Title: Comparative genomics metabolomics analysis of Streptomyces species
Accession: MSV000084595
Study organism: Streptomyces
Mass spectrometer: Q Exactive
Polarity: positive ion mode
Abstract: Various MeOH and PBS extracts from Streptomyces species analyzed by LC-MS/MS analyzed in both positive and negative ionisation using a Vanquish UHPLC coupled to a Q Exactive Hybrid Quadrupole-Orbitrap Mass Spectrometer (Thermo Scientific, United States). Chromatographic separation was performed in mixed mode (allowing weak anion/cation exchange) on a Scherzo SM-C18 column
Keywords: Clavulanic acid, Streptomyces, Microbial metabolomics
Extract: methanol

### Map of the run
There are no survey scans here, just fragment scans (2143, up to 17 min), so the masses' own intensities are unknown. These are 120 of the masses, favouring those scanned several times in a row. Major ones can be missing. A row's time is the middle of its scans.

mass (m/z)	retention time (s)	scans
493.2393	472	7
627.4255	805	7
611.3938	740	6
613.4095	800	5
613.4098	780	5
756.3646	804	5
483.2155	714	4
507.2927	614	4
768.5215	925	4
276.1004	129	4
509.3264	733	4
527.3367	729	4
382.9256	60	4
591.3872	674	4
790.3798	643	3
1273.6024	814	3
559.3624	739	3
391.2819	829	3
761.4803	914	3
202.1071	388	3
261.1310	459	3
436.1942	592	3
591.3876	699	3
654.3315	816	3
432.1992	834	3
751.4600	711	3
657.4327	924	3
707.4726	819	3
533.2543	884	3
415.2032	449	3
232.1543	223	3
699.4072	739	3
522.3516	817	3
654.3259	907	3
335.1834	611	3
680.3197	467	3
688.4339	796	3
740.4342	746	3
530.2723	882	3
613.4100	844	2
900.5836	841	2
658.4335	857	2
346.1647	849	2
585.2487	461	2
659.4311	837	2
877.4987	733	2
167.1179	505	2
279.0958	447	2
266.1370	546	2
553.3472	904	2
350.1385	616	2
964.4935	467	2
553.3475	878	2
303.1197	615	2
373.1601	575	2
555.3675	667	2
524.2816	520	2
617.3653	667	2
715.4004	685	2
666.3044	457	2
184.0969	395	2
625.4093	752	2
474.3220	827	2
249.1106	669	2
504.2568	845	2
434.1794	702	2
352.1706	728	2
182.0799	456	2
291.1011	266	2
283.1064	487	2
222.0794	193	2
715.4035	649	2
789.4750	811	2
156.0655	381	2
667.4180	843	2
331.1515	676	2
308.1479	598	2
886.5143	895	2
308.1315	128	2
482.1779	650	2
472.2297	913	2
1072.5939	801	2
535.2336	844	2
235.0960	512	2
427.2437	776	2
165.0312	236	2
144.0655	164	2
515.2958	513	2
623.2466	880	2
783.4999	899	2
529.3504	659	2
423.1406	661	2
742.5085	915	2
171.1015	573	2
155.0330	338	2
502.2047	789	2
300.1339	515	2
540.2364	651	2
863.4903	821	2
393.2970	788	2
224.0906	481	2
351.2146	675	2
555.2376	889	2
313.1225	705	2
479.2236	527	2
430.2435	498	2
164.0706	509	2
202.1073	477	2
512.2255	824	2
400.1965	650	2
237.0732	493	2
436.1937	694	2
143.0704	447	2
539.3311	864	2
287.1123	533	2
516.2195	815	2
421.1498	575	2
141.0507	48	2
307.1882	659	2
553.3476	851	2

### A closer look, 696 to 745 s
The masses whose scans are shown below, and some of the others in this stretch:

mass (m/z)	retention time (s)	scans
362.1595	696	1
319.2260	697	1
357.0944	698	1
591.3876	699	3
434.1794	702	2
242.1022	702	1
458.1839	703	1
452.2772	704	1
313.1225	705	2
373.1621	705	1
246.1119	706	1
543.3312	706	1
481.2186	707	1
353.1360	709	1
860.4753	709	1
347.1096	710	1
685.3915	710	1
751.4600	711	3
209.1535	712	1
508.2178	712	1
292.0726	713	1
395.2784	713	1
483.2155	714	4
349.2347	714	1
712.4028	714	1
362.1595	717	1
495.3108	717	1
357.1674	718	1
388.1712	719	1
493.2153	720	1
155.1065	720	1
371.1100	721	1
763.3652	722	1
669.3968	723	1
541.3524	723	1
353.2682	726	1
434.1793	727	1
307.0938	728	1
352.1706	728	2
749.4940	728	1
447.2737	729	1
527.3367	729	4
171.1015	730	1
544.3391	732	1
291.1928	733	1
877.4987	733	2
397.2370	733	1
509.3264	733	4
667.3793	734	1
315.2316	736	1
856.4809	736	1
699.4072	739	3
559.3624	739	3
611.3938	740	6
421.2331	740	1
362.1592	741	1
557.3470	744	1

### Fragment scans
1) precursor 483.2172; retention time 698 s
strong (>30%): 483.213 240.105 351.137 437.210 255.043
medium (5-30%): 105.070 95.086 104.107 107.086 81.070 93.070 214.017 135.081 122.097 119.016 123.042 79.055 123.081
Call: By mass alone: 135.081 C9H11O+, 123.081 C8H11O+, 122.097 C8H12N+, 107.086 C8H11+, 105.070 C8H9+, 104.107 C5H14NO+, 95.086 C7H11+, 93.070 C7H9+, 81.070 C6H9+, 79.055 C6H7+. Ranked ion formulas (unconfirmed): C23H35N2O7S+ 0.32.

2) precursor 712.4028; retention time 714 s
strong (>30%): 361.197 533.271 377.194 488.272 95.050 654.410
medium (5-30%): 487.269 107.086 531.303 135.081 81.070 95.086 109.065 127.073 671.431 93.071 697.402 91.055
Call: By mass alone: 135.081 C9H11O+, 109.065 C7H9O+, 107.086 C8H11+, 95.086 C7H11+, 95.050 C6H7O+, 93.071 C7H9+, 91.055 C7H7+, 81.070 C6H9+.

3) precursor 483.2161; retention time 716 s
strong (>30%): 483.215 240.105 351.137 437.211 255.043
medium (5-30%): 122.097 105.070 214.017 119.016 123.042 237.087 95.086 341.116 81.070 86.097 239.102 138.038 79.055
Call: C23H35N2O7S+; most likely C23H34N2O7S as [M+H]+. No structure assigned. Estimated probability 0.79.
Annotated peaks: 79.055 C6H7+; 81.070 C6H9+; 86.097 C5H12N+; 95.086 C7H11+; 105.070 C8H9+; 119.016 C4H7O2S+; 122.097 C8H12N+; 138.038 C7H8NS+; 214.017 C8H8NO4S+; 237.087 C11H13N2O4+; 239.102 C11H15N2O4+; 240.105 C12H18NO2S+; 255.043 C10H11N2O4S+; 341.116 C15H21N2O5S+ (C8H14O2 lost); 351.137 C17H23N2O4S+ (C6H12O3 lost); 437.211 C22H33N2O5S+ (CH2O2 lost); 483.215 precursor

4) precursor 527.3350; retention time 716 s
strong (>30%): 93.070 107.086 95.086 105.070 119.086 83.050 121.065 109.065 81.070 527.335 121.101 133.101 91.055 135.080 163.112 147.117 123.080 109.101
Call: Level 3: related to the [M+H-2H2O]+ ion of Cucurbitacin IIb, CC(C)(O)CCC(=O)C(C)(O)C1C(O)CC2(C)C3CC=C4C(CC(O)C(O)C4(C)C)C3(C)C(=O)CC12C, with +C2H2O (+42.0106 Da). (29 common, 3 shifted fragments) Ion formula C32H47O6+. The link is tentative.
Annotated peaks: 81.070 C6H9+; 83.050 C5H7O+; 91.055 C7H7+; 93.070 C7H9+; 95.086 C7H11+; 105.070 C8H9+; 107.086 C8H11+; 109.065 C7H9O+; 109.101 C8H13+; 119.086 C9H11+; 121.065 C8H9O+; 121.101 C9H13+; 123.080 C8H11O+; 133.101 C10H13+; 135.080 C9H11O+; 147.117 C11H15+; 163.112 C11H15O+; 527.335 precursor

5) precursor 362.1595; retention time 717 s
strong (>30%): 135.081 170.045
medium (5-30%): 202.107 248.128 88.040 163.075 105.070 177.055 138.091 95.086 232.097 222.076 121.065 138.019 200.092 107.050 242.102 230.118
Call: C19H24NO6+; most likely C19H23NO6 as [M+H]+. No structure assigned. Estimated probability 0.89.
Annotated peaks: 88.040 C3H6NO2+; 95.086 C7H11+; 105.070 C8H9+; 107.050 C7H7O+; 121.065 C8H9O+; 135.081 C9H11O+; 138.019 C6H4NO3+; 138.091 C8H12NO+; 163.075 C10H11O2+ (C9H13NO4 lost); 170.045 C7H8NO4+ (C12H16O2 lost); 177.055 C10H9O3+ (C9H15NO3 lost); 200.092 C9H14NO4+ (C10H10O2 lost); 202.107 C9H16NO4+ (C10H8O2 lost); 222.076 C11H12NO4+ (C8H12O2 lost); 230.118 C14H16NO2+ (C5H8O4 lost); 232.097 C13H14NO3+ (C6H10O3 lost); 242.102 C11H16NO5+ (C8H8O lost); 248.128 C14H18NO3+ (C5H6O3 lost)

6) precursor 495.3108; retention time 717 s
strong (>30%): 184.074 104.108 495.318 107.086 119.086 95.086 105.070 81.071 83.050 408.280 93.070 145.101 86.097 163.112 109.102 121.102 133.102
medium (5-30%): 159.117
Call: By mass alone: 159.117 C12H15+, 145.101 C11H13+, 133.102 C10H13+, 121.102 C9H13+, 119.086 C9H11+, 109.102 C8H13+, 107.086 C8H11+, 105.070 C8H9+, 104.108 C5H14NO+, 95.086 C7H11+, 93.070 C7H9+, 86.097 C5H12N+, 83.050 C5H7O+, 81.071 C6H9+.

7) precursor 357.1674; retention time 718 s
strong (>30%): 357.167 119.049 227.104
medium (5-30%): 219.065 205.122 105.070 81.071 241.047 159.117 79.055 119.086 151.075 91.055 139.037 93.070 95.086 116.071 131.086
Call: C19H26NaO5+; most likely C19H26O5 as [M+Na]+. No structure assigned. Estimated probability 0.85.
Annotated peaks: 79.055 C6H7+; 81.071 C6H9+; 91.055 C7H7+; 93.070 C7H9+; 95.086 C7H11+; 105.070 C8H9+; 119.049 C8H7O+; 119.086 C9H11+; 131.086 C10H11+; 139.037 C5H8NaO3+; 151.075 C9H11O2+; 159.117 C12H15+ (C7H11NaO5 lost); 205.122 C13H17O2+ (C6H9NaO3 lost); 219.065 C12H11O4+ (C7H15NaO lost); 227.104 C13H16NaO2+ (C6H10O3 lost); 241.047 C12H10NaO4+ (C7H16O lost); 357.167 precursor

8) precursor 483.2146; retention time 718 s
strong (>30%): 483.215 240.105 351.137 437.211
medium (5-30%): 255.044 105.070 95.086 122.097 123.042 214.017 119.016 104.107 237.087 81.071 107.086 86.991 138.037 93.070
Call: C23H35N2O7S+; most likely C23H34N2O7S as [M+H]+. No structure assigned. Estimated probability 0.78.
Annotated peaks: 81.071 C6H9+; 86.991 C3H3OS+; 93.070 C7H9+; 95.086 C7H11+; 104.107 C5H14NO+; 105.070 C8H9+; 107.086 C8H11+; 119.016 C4H7O2S+; 122.097 C8H12N+; 138.037 C7H8NS+; 214.017 C8H8NO4S+; 237.087 C11H13N2O4+; 240.105 C12H18NO2S+; 255.044 C10H11N2O4S+; 351.137 C17H23N2O4S+ (C6H12O3 lost); 437.211 C22H33N2O5S+ (CH2O2 lost); 483.215 precursor

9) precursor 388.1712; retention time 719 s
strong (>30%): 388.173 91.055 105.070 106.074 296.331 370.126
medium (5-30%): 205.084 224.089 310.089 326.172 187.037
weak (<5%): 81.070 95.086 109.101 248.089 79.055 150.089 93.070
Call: Ion formula probably C19H27NNaO6+. This scan alone may not settle the call. Estimated probability 0.68.
Ranked candidates for C19H27NO6 [M+Na]+: Harzianic acid, CCCC=CC=CC(O)=C1C(=O)C(CC(O)(C(=O)O)C(C)C)N(C)C1=O 28%; none of these 72%
Annotated peaks: 81.070 C6H9+; 91.055 C7H7+; 95.086 C7H11+; 105.070 C8H9+; 187.037 C9H8NaO3+; 205.084 C10H14NaO3+ (C9H13NO3 lost); 224.089 C9H15NNaO4+ (C10H12O2 lost); 326.172 C18H25NNaO3+ (CH2O3 lost); 388.173 precursor

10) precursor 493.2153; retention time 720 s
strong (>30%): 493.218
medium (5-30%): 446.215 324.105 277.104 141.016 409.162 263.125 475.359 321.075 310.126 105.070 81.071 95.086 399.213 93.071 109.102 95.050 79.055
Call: C22H34N2NaO9+; most likely C22H34N2O9 as [M+Na]+. No structure assigned. Estimated probability 0.75.
Annotated peaks: 79.055 C6H7+; 81.071 C6H9+; 93.071 C7H9+; 95.050 C6H7O+; 95.086 C7H11+; 105.070 C8H9+; 109.102 C8H13+; 141.016 C4H6NaO4+; 263.125 C10H19N2O6+; 310.126 C13H21NNaO6+ (C9H13NO3 lost); 324.105 C13H19NNaO7+ (C9H15NO2 lost); 399.213 C19H31N2O7+ (C3H3NaO2 lost); 493.218 precursor

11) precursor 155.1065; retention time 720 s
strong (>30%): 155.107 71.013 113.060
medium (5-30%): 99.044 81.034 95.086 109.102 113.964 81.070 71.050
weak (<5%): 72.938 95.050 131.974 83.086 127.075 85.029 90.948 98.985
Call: The ion is C9H15O2+. Estimated probability 0.99.
Annotated peaks: 71.013 C3H3O2+ (C6H12 lost); 71.050 C4H7O+ (C5H8O lost); 81.034 C5H5O+ (C4H10O lost); 81.070 C6H9+ (C3H6O2 lost); 83.086 C6H11+ (C3H4O2 lost); 85.029 C4H5O2+ (C5H10 lost); 95.050 C6H7O+ (C3H8O lost); 95.086 C7H11+ (C2H4O2 lost); 99.044 C5H7O2+ (C4H8 lost); 109.102 C8H13+ (CH2O2 lost); 113.060 C6H9O2+ (C3H6 lost); 127.075 C7H11O2+ (C2H4 lost); 155.107 precursor

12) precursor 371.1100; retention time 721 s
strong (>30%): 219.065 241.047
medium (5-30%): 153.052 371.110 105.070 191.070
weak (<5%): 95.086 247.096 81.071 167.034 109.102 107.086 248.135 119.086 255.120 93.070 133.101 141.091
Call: By mass alone: 105.070 C8H9+. Ranked ion formulas (unconfirmed): C18H20NaO7+ 0.41.

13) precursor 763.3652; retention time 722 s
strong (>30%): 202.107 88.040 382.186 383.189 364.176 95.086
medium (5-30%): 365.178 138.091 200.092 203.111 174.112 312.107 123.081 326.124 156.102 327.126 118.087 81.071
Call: Possibly a dimer of the ion at 382.186. By mass alone: 156.102 C8H14NO2+, 138.091 C8H12NO+, 123.081 C8H11O+, 118.087 C5H12NO2+, 95.086 C7H11+, 88.040 C3H6NO2+, 81.071 C6H9+.

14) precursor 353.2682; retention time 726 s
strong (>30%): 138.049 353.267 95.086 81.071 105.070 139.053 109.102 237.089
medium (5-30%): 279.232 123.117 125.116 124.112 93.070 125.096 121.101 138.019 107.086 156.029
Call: By mass alone: 125.096 C8H13O+, 124.112 C8H14N+, 123.117 C9H15+, 121.101 C9H13+, 109.102 C8H13+, 107.086 C8H11+, 105.070 C8H9+, 95.086 C7H11+, 93.070 C7H9+, 81.071 C6H9+.

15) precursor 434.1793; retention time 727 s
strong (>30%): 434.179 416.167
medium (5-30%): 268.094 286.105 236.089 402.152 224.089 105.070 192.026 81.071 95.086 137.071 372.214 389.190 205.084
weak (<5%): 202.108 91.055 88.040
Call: By mass alone: 137.071 C7H9N2O+, 105.070 C8H9+, 95.086 C7H11+, 91.055 C7H7+, 88.040 C3H6NO2+, 81.071 C6H9+.

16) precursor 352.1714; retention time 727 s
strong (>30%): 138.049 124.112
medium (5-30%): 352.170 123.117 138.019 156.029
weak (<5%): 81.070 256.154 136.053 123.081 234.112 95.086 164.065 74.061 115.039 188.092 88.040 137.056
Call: By mass alone: 124.112 C8H14N+, 123.117 C9H15+.

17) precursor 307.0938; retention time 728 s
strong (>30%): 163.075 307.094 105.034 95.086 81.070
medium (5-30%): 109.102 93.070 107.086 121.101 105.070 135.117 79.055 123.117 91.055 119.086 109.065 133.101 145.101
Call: C17H16NaO4+; most likely C17H16O4 as [M+Na]+. No structure assigned. Estimated probability 0.85.
Ranked candidates for C17H16O4 [M+Na]+: CC(COC(=O)c1ccccc1)OC(=O)c1ccccc1 47%; 3-benzoyloxypropyl benzoate, O=C(OCCCOC(=O)c1ccccc1)c1ccccc1 14%; none of these 39%
Annotated peaks: 79.055 C6H7+; 81.070 C6H9+; 91.055 C7H7+; 93.070 C7H9+; 95.086 C7H11+; 105.034 C7H5O+; 105.070 C8H9+; 107.086 C8H11+; 109.065 C7H9O+ (C10H7NaO3 lost); 119.086 C9H11+ (C8H5NaO4 lost); 121.101 C9H13+ (C8H3NaO4 lost); 133.101 C10H13+ (C7H3NaO4 lost); 145.101 C11H13+ (C6H3NaO4 lost); 163.075 C10H11O2+ (C7H5NaO2 lost); 307.094 precursor

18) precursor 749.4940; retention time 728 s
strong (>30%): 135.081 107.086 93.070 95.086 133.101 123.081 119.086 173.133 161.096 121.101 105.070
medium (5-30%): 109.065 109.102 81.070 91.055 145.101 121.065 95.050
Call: By mass alone: 173.133 C13H17+, 145.101 C11H13+, 135.081 C9H11O+, 133.101 C10H13+, 123.081 C8H11O+, 121.101 C9H13+, 121.065 C8H9O+, 119.086 C9H11+, 109.102 C8H13+, 109.065 C7H9O+, 107.086 C8H11+, 105.070 C8H9+, 95.086 C7H11+, 95.050 C6H7O+, 93.070 C7H9+, 91.055 C7H7+, 81.070 C6H9+. Ranked ion formulas (unconfirmed): C41H69N2O10+ 0.23.

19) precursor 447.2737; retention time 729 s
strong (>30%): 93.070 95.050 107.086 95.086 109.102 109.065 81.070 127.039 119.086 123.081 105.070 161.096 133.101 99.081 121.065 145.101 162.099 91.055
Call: Ion formula probably C26H39O6+. Estimated probability 0.86.
Annotated peaks: 81.070 C6H9+; 91.055 C7H7+; 93.070 C7H9+; 95.050 C6H7O+; 95.086 C7H11+; 99.081 C6H11O+; 105.070 C8H9+; 107.086 C8H11+; 109.065 C7H9O+; 109.102 C8H13+; 119.086 C9H11+; 121.065 C8H9O+; 123.081 C8H11O+; 127.039 C6H7O3+; 133.101 C10H13+; 145.101 C11H13+; 161.096 C11H13O+

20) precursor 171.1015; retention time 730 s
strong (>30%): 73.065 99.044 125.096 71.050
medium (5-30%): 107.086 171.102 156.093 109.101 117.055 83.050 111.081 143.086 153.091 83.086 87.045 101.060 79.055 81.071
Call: The ion is C9H15O3+. Estimated probability 0.99.
Annotated peaks: 71.050 C4H7O+ (C5H8O2 lost); 73.065 C4H9O+ (C5H6O2 lost); 79.055 C6H7+ (C3H8O3 lost); 81.071 C6H9+ (C3H6O3 lost); 83.050 C5H7O+ (C4H8O2 lost); 83.086 C6H11+ (C3H4O3 lost); 87.045 C4H7O2+ (C5H8O lost); 99.044 C5H7O2+ (C4H8O lost); 101.060 C5H9O2+ (C4H6O lost); 107.086 C8H11+ (CH2O2 + H2O lost); 109.101 C8H13+ (CH2O3 lost); 111.081 C7H11O+ (C2H4O2 lost); 117.055 C5H9O3+ (C4H6 lost); 125.096 C8H13O+ (CH2O2 lost); 153.091 C9H13O2+ (H2O lost); 171.102 precursor

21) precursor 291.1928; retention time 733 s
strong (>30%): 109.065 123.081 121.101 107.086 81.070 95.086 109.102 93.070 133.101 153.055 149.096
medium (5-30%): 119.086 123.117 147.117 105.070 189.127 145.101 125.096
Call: By mass alone: 125.096 C8H13O+, 123.117 C9H15+, 123.081 C8H11O+, 121.101 C9H13+, 109.102 C8H13+, 109.065 C7H9O+, 107.086 C8H11+, 95.086 C7H11+, 93.070 C7H9+, 81.070 C6H9+. Ranked ion formulas (unconfirmed): C16H28NaO3+ 0.08.

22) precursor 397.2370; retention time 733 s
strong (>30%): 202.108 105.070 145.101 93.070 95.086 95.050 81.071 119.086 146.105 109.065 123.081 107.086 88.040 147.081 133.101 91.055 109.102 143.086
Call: Ion formula probably C25H33O4+. Estimated probability 0.80.
Ranked candidates for C25H32O4 [M+H]+: CC(C=CC=C(C)CCCc1ccoc1)=CCCC(C)C=C1OC(=O)C(C)=C1O 13%; CC(=CC1C=C(C)C2CCC(C)C2C12OC(O)=C(C)C2=O)CCCc1ccoc1 9%; CC(=CC=CC1(C)CCCc2ccoc21)CCCC(C)C=C1OC(=O)C(C)=C1O 4%; none of these 74%
Annotated peaks: 81.071 C6H9+; 91.055 C7H7+; 93.070 C7H9+; 95.050 C6H7O+; 95.086 C7H11+; 105.070 C8H9+; 107.086 C8H11+; 109.065 C7H9O+; 109.102 C8H13+; 119.086 C9H11+; 123.081 C8H11O+; 133.101 C10H13+; 143.086 C11H11+; 145.101 C11H13+; 147.081 C10H11O+

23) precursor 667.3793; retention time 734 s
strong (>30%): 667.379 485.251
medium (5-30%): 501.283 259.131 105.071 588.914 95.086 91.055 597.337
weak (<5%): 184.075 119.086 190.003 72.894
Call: Ion formula probably C37H56NaO9+. This scan alone may not settle the call. Estimated probability 0.62.
Annotated peaks: 91.055 C7H7+; 95.086 C7H11+; 105.071 C8H9+; 119.086 C9H11+; 259.131 C14H20NaO3+; 485.251 C26H38NaO7+ (C11H18O2 lost); 501.283 C27H42NaO7+ (C10H14O2 lost); 667.379 precursor

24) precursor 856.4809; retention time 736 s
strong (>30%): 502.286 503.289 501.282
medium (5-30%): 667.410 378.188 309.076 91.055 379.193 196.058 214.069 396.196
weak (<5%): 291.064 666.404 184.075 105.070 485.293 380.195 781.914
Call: Ion formula probably C45H71NNaO13+. Estimated probability 0.64.
Ranked candidates for C45H71NO13 [M+Na]+: CC=CC1OC(O)(C(C)C(O)C(C)C2OC(=O)C(OC)=CC(C)=CC(C)C(O)C(CC)C=C(C)CC(C)=CC=CC2O)CC(OC2CC(O)C(OC(N)=O)C(C)O2)C1C (in silico) 7%; CC=CC1OC(O)(C(C)C(O)C(C)C2OC(=O)C(OC)=CC(C)=CC(C)C(O)C(C)C=C(C)CC(C)=CC=CC2OC)CC(OC2CC(O)C(OC(N)=O)C(C)O2)C1C (in silico) 5%; none of these 88%
Annotated peaks: 91.055 C7H7+; 196.058 C7H11NNaO4+; 214.069 C7H13NNaO5+; 291.064 C16H12NaO4+; 309.076 C18H13O5+; 379.193 C24H27O4+; 396.196 C27H26NO2+; 501.282 C27H42NaO7+; 502.286 C21H44NO12+; 503.289 C28H41NO7+•

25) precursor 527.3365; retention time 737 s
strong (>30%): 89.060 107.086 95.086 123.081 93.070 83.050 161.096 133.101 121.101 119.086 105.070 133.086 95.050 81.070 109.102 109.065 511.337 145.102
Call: Ion formula probably C32H47O6+. This scan alone may not settle the call. Estimated probability 0.76.
Annotated peaks: 81.070 C6H9+; 83.050 C5H7O+; 93.070 C7H9+; 95.050 C6H7O+; 95.086 C7H11+; 105.070 C8H9+; 107.086 C8H11+; 109.065 C7H9O+; 109.102 C8H13+; 119.086 C9H11+; 121.101 C9H13+; 123.081 C8H11O+; 133.101 C10H13+; 145.102 C11H13+; 161.096 C11H13O+

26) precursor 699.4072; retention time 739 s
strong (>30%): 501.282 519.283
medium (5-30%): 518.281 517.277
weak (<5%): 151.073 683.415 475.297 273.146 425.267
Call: C38H60NaO10+; most likely C38H60O10 as [M+Na]+. No structure assigned. Estimated probability 0.87.
Annotated peaks: 151.073 C7H12NaO2+; 501.282 C27H42NaO7+ (C11H18O3 lost); 517.277 C27H42NaO8+ (C11H18O2 lost)

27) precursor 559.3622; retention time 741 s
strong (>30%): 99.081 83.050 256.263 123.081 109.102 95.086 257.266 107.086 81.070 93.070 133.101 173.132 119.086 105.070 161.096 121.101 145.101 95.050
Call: By mass alone: 173.132 C13H17+, 145.101 C11H13+, 133.101 C10H13+, 123.081 C8H11O+, 121.101 C9H13+, 119.086 C9H11+, 109.102 C8H13+, 107.086 C8H11+, 105.070 C8H9+, 99.081 C6H11O+, 95.086 C7H11+, 95.050 C6H7O+, 93.070 C7H9+, 83.050 C5H7O+, 81.070 C6H9+.

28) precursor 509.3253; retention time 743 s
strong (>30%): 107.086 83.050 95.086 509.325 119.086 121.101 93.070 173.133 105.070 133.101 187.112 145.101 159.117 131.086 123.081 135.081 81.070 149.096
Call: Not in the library, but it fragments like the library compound (C#CCOC(=O)C1(C)CCC2(C)CCC3(C)C(=C2C1)CC(=O)C1C2(C)CCC(OC(C)=O)C(C)(C)C2CCC13C) offset by -42.0470 = -C3H6. (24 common, 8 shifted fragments) Ion C32H45O5+, neutral C32H44O5. The formula is firmer than the structure.
Annotated peaks: 81.070 C6H9+; 83.050 C5H7O+; 93.070 C7H9+; 95.086 C7H11+; 105.070 C8H9+; 107.086 C8H11+; 119.086 C9H11+; 121.101 C9H13+; 123.081 C8H11O+; 131.086 C10H11+; 133.101 C10H13+; 135.081 C9H11O+; 145.101 C11H13+; 149.096 C10H13O+; 159.117 C12H15+; 173.133 C13H17+; 509.325 precursor

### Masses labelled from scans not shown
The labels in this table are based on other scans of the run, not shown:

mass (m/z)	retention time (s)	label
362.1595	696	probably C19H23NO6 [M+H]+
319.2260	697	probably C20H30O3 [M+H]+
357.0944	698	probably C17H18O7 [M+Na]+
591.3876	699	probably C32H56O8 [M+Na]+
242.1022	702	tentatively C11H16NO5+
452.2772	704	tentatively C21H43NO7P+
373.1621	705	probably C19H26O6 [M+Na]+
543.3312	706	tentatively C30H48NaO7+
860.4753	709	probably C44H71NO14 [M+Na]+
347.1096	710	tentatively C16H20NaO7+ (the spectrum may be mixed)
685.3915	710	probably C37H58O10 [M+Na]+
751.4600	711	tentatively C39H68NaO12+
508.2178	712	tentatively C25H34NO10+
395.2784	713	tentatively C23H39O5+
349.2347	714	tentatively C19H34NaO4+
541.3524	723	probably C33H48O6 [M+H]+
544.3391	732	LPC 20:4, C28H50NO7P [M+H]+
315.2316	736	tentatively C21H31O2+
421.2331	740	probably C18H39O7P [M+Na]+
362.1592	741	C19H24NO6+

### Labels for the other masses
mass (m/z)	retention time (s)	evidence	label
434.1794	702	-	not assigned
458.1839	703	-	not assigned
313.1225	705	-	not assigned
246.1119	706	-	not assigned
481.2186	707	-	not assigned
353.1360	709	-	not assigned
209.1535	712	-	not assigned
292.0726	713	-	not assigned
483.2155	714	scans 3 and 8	probably C23H34N2O7S [M+H]+
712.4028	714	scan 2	not assigned
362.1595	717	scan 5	probably C19H23NO6 [M+H]+
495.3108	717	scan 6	not assigned
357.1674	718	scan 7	probably C19H26O5 [M+Na]+
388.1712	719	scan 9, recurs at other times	tentatively C19H27NNaO6+ (perhaps background, or a peak's tail)
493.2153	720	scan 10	probably C22H34N2O9 [M+Na]+
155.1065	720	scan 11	C9H15O2+
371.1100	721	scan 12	not assigned
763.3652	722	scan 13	not assigned
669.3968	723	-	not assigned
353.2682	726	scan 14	not assigned
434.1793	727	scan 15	not assigned
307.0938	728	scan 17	probably C17H16O4 [M+Na]+
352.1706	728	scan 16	not assigned
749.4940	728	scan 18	not assigned
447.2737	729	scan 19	tentatively C26H39O6+
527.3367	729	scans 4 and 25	C32H47O6+
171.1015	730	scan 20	C9H15O3+
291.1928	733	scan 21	not assigned
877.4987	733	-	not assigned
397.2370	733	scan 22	tentatively C25H33O4+
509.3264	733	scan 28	C32H45O5+
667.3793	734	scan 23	tentatively C37H56NaO9+
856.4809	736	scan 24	tentatively C45H71NNaO13+
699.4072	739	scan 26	probably C38H60O10 [M+Na]+
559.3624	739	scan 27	not assigned
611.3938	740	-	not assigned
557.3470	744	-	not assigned